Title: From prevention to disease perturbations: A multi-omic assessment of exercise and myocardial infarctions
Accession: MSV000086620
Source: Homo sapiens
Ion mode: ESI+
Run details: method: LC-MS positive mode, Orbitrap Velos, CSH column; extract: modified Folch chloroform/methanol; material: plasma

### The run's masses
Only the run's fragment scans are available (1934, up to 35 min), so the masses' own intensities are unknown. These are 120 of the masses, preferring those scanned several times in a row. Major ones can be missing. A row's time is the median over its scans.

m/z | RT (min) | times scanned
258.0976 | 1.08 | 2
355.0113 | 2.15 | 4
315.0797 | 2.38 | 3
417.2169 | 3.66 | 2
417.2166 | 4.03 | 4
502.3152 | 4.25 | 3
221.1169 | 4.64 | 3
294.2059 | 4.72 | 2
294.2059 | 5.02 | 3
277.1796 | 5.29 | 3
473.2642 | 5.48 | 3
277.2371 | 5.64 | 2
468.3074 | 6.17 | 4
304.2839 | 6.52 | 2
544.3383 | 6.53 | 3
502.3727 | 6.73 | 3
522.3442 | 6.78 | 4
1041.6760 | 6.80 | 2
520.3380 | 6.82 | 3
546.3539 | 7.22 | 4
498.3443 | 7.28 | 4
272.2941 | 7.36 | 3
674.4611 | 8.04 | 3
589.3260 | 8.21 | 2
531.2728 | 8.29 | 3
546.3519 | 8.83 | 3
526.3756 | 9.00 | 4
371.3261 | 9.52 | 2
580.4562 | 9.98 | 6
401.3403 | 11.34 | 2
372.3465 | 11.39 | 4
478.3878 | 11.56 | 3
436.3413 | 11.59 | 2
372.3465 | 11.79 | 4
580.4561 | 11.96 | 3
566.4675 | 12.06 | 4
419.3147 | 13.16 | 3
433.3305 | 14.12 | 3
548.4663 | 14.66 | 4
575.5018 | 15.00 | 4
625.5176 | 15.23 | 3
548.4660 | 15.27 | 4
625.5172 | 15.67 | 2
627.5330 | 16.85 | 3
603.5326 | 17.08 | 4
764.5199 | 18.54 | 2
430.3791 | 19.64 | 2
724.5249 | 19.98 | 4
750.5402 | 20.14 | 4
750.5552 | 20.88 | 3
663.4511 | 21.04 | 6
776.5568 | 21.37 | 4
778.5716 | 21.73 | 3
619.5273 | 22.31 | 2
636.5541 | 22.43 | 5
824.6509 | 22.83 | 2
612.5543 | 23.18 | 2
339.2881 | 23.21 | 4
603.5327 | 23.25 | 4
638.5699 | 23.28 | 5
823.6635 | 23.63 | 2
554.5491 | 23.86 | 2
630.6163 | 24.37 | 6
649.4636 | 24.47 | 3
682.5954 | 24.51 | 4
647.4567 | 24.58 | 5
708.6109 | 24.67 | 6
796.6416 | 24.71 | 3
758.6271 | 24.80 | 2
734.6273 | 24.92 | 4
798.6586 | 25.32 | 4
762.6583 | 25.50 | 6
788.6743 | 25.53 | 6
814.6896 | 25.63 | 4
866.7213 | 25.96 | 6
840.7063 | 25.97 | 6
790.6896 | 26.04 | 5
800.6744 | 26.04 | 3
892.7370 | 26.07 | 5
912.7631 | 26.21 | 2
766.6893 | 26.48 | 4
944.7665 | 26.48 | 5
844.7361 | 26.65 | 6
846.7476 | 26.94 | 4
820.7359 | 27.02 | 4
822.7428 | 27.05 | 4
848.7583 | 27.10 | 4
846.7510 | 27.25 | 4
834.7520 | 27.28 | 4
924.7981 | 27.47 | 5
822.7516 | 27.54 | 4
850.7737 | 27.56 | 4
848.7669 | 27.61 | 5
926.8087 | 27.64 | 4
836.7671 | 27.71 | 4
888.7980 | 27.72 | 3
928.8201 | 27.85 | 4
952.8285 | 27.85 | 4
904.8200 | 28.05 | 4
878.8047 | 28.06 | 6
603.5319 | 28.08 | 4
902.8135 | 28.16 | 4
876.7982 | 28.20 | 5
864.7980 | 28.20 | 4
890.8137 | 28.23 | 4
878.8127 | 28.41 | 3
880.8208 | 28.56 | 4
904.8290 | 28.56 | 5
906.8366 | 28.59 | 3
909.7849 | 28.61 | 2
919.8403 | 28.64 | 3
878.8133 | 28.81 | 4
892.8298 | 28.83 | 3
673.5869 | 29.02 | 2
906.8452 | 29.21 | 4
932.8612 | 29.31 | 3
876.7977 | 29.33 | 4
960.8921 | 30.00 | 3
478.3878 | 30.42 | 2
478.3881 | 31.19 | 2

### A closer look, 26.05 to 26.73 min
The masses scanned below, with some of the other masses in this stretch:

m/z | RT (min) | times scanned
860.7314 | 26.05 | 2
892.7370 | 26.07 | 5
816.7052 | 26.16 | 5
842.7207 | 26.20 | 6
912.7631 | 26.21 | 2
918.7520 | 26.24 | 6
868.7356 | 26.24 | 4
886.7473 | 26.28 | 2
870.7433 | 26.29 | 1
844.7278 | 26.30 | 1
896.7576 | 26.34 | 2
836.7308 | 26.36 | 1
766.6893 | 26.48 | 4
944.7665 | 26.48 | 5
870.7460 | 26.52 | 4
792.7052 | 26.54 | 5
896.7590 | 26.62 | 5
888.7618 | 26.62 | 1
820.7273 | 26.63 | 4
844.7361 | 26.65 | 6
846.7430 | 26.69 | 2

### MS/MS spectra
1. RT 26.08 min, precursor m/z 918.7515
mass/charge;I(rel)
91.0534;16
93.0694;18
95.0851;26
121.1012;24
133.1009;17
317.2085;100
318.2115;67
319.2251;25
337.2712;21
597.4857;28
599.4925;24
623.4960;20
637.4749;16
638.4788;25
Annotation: The ion is C59H100NO6+.

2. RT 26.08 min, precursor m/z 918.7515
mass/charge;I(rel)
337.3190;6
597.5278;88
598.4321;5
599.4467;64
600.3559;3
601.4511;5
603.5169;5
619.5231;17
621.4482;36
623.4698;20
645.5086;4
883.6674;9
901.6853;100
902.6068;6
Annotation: Best ion formula, uncertain: C59H100NO6+. Some main peaks are unassigned, so the spectrum may be mixed.

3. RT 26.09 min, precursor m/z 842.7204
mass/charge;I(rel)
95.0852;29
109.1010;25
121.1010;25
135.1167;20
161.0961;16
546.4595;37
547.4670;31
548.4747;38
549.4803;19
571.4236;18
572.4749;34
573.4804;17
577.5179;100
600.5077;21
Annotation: Best ion formula, uncertain: C53H96NO6+.
Assigned peaks: m/z 577.5179 C37H69O4+; m/z 571.4236 C35H57NO5+•; m/z 161.0961 C11H13O+; m/z 135.1167 C10H15+; m/z 121.1010 C9H13+; m/z 109.1010 C8H13+; m/z 95.0852 C7H11+

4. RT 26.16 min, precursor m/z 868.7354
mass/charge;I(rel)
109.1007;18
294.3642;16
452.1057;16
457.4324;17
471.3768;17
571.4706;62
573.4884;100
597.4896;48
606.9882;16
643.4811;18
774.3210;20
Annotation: Lipid: TG 52:6 (C55H94O6, [M+NH4]+).
Assigned peaks: m/z 643.4811 C39H65NO6+•; m/z 597.4896 C39H65O4+; m/z 573.4884 C37H65O4+; m/z 571.4706 C37H63O4+; m/z 109.1007 C8H13+

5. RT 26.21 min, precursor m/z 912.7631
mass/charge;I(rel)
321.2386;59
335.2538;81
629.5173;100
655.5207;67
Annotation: Best ion formula, uncertain: C57H102NO7+. This scan alone may not settle the call.

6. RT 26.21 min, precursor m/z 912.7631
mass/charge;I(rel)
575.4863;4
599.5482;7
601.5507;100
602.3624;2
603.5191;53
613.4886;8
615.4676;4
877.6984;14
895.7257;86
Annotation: Best ion formula, uncertain: C57H102NO7+. This scan alone may not settle the call.

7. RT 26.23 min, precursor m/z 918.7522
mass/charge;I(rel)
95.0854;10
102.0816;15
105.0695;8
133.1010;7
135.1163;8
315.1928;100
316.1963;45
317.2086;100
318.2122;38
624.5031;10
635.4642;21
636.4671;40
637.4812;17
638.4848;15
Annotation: Best ion formula, uncertain: C59H100NO6+.

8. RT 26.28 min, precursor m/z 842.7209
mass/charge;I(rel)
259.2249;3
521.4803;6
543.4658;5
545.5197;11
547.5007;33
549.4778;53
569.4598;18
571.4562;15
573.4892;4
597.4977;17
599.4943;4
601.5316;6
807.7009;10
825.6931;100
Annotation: Best ion formula, uncertain: C53H96NO6+.

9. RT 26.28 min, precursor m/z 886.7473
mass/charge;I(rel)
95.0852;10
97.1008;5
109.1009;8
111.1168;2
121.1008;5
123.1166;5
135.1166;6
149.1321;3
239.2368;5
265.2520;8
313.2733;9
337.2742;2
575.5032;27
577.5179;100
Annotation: Best ion formula, uncertain: C55H100NO7+.
Assigned peaks: m/z 577.5179 C37H69O4+; m/z 575.5032 C37H67O4+; m/z 313.2733 C19H37O3+; m/z 265.2520 C18H33O+; m/z 239.2368 C16H31O+; m/z 135.1166 C10H15+; m/z 123.1166 C9H15+; m/z 121.1008 C9H13+; m/z 109.1009 C8H13+; m/z 97.1008 C7H13+; m/z 95.0852 C7H11+

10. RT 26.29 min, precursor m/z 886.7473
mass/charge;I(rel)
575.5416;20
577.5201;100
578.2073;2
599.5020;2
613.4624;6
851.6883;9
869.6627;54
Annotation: Best ion formula, uncertain: C55H100NO7+. (p = 0.81). Likely class: Glycerolipids. This scan alone may not settle the call.
Assigned peaks: m/z 577.5201 C37H69O4+

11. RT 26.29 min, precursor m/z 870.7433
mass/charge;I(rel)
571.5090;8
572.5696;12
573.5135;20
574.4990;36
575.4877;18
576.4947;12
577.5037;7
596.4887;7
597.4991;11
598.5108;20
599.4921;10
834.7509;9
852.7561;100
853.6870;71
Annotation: Best ion formula, uncertain: C55H98NO6+. The selected precursor is its M+2 isotope peak.

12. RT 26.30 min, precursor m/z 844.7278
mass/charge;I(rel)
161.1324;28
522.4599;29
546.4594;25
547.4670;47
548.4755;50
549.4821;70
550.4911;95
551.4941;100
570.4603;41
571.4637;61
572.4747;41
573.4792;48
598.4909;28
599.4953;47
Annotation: The ion is C53H96NO6+. The selected precursor is its M+2 isotope peak.

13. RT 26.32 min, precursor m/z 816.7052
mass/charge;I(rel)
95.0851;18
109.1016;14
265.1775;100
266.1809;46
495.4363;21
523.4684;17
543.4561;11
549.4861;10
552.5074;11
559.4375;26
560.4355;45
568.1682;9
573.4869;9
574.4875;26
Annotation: Best ion formula, uncertain: C51H94NO6+.

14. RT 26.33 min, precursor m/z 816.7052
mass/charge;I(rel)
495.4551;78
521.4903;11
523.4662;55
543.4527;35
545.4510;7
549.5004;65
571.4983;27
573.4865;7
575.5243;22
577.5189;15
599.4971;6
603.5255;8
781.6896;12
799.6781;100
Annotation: Best ion formula, uncertain: C51H94NO6+.
Assigned peaks: m/z 799.6781 C51H91O6+ loss of NH3; m/z 577.5189 C37H69O4+; m/z 575.5243 C34H71O6+; m/z 573.4865 C37H65O4+; m/z 521.4903 C34H65O3+; m/z 495.4551 C35H59O+

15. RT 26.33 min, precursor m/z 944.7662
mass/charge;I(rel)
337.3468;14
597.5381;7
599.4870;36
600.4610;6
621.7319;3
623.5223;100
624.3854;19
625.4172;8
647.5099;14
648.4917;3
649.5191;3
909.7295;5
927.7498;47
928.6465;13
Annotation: C61H102NO6+; most likely C61H98O6 as [M+NH4]+. No structure assigned. (p = 0.97). Likely class: Glycerolipids.
Assigned peaks: m/z 909.7295 C61H97O5+ loss of H2O + NH3; m/z 647.5099 C39H69NO6+•; m/z 623.5223 C38H71O6+; m/z 600.4610 C37H62NO5+; m/z 597.5381 C44H69+; m/z 337.3468 C23H45O+

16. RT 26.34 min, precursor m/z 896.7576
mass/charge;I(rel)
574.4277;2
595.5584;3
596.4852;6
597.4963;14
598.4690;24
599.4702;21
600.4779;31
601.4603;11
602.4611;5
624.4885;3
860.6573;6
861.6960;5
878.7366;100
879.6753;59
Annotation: Best ion formula, uncertain: C57H100NO6+. The selected precursor is its M+2 isotope peak.

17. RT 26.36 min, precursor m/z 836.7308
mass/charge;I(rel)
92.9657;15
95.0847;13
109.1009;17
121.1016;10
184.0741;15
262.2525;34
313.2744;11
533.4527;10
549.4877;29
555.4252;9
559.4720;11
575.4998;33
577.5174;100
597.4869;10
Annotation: Best ion formula, uncertain: C51H98NO7+. (p = 0.54).
Assigned peaks: m/z 577.5174 C37H69O4+; m/z 555.4252 C32H59O7+; m/z 549.4877 C35H65O4+; m/z 313.2744 C19H37O3+; m/z 262.2525 C18H32N+; m/z 121.1016 C9H13+; m/z 109.1009 C8H13+; m/z 95.0847 C7H11+

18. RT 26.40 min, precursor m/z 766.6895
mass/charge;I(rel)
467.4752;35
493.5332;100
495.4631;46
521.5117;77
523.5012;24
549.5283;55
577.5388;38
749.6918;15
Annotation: Best ion formula, uncertain: C47H92NO6+.

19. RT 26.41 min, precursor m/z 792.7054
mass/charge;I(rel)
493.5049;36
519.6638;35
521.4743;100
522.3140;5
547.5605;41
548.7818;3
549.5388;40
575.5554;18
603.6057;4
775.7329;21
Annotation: Best ion formula, uncertain: C49H94NO6+.

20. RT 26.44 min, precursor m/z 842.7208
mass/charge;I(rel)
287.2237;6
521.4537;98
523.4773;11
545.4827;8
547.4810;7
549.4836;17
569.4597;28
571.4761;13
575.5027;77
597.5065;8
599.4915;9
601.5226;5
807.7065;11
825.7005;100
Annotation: The ion is C53H96NO6+. (p = 0.97). Likely class: Glycerolipids. This scan alone may not settle the call.
Assigned peaks: m/z 807.7065 C53H93NO4+•; m/z 597.5065 C36H69O6+; m/z 575.5027 C37H67O4+; m/z 521.4537 C33H61O4+

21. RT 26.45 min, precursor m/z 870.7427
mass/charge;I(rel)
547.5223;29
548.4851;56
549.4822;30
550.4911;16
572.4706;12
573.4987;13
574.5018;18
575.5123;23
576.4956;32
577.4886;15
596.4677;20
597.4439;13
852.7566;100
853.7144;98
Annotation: The ion is C55H98NO6+. The selected precursor is its M+2 isotope peak.

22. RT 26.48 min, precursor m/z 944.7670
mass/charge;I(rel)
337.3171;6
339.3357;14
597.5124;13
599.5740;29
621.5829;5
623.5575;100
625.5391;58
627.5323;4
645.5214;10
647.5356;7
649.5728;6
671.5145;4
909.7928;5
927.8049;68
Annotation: Best ion formula, uncertain: C61H102NO6+. (p = 0.82). Likely class: Glycerolipids.
Assigned peaks: m/z 649.5728 C48H73+; m/z 645.5214 C44H69O3+; m/z 625.5391 C38H73O6+; m/z 623.5575 C39H75O5+; m/z 621.5829 C40H77O4+; m/z 599.5740 C41H75O2+; m/z 597.5124 C39H67NO3+•

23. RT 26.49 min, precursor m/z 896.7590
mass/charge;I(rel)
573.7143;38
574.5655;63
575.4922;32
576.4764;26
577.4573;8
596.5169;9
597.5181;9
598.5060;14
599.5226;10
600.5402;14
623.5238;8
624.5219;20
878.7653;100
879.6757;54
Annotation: Best ion formula, uncertain: C57H100NO6+. The selected precursor is its M+2 isotope peak.

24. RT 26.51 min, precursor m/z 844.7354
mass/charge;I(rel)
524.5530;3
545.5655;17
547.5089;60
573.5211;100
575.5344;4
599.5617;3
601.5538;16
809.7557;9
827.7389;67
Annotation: The ion is C53H98NO6+. (p = 0.96). Likely class: Glycerolipids. This scan alone may not settle the call.
Assigned peaks: m/z 827.7389 C53H97NO5+•; m/z 601.5538 C40H73O3+; m/z 573.5211 C38H69O3+; m/z 547.5089 C36H67O3+; m/z 545.5655 C38H73O+

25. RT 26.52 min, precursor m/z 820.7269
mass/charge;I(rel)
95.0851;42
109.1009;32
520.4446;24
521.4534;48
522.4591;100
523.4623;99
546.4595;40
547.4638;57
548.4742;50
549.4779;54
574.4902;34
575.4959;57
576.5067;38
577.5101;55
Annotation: Best ion formula, uncertain: C51H96NO6+. The selected precursor is its M+2 isotope peak.

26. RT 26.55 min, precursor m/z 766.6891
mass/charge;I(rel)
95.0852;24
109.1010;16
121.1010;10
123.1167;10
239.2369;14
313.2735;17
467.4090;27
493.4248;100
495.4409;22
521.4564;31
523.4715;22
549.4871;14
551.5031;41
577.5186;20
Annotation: Lipid: TG 44:1 (C47H88O6, [M+NH4]+).
Assigned peaks: m/z 577.5186 C37H69O4+; m/z 551.5031 C35H67O4+; m/z 549.4871 C35H65O4+; m/z 523.4715 C33H63O4+; m/z 521.4564 C33H61O4+; m/z 495.4409 C31H59O4+; m/z 493.4248 C31H57O4+; m/z 467.4090 C29H55O4+; m/z 313.2735 C19H37O3+; m/z 239.2369 C16H31O+; m/z 123.1167 C9H15+; m/z 121.1010 C9H13+; m/z 109.1010 C8H13+; m/z 95.0852 C7H11+

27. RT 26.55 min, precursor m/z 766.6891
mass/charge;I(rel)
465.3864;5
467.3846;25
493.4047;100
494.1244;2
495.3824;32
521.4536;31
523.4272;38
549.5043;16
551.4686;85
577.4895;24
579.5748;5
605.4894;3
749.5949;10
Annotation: The ion is C47H92NO6+. Some main peaks are unassigned, so the spectrum may be mixed.

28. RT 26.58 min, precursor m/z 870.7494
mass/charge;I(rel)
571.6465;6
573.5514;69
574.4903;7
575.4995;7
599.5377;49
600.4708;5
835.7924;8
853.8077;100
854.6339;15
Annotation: Best ion formula, uncertain: C55H100NO6+. This scan alone may not settle the call.

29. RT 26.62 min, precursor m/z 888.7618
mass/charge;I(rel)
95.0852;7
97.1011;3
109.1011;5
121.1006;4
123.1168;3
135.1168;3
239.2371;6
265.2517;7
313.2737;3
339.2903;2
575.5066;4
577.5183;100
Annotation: Best ion formula, uncertain: C55H102NO7+.
Assigned peaks: m/z 577.5183 C37H69O4+; m/z 265.2517 C18H33O+; m/z 239.2371 C16H31O+; m/z 109.1011 C8H13+; m/z 95.0852 C7H11+

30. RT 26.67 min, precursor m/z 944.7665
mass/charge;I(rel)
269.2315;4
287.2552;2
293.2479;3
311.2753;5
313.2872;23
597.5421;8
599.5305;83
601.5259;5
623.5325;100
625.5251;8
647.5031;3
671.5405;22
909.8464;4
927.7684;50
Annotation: The ion is C61H102NO6+. This scan alone may not settle the call.

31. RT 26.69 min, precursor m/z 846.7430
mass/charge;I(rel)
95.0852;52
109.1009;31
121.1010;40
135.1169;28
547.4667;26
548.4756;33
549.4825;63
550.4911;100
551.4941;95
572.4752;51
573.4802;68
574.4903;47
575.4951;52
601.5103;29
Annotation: The ion is C53H98NO6+. The selected precursor is its M+2 isotope peak.

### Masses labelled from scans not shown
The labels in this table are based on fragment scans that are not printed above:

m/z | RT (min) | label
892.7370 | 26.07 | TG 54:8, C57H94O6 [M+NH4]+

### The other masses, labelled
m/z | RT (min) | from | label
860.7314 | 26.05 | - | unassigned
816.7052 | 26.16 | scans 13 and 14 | tentatively C51H94NO6+
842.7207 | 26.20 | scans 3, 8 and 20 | tentatively C53H96NO6+
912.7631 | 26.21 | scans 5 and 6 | tentatively C57H102NO7+
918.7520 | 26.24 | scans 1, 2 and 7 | probably C59H100NO6+
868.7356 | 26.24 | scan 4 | TG 52:6, C55H94O6 [M+NH4]+
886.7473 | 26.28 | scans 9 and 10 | tentatively C55H100NO7+
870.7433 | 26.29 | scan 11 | perhaps an isotope peak of C55H98NO6+
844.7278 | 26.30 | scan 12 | perhaps an isotope peak of C53H96NO6+
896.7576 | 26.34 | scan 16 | perhaps an isotope peak of C57H100NO6+
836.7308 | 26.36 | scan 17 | tentatively C51H98NO7+
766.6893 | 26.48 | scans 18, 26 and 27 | TG 44:1, C47H88O6 [M+NH4]+
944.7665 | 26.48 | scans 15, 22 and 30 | probably C61H98O6 [M+NH4]+
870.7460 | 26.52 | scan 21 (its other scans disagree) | perhaps an isotope peak of C55H98NO6+
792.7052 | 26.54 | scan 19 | tentatively C49H94NO6+
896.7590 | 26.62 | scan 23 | perhaps an isotope peak of C57H100NO6+
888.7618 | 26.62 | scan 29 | tentatively C55H102NO7+
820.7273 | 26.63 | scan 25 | perhaps an isotope peak of C51H96NO6+
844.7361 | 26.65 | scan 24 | probably C53H98NO6+
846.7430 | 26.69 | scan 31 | perhaps an isotope peak of C53H98NO6+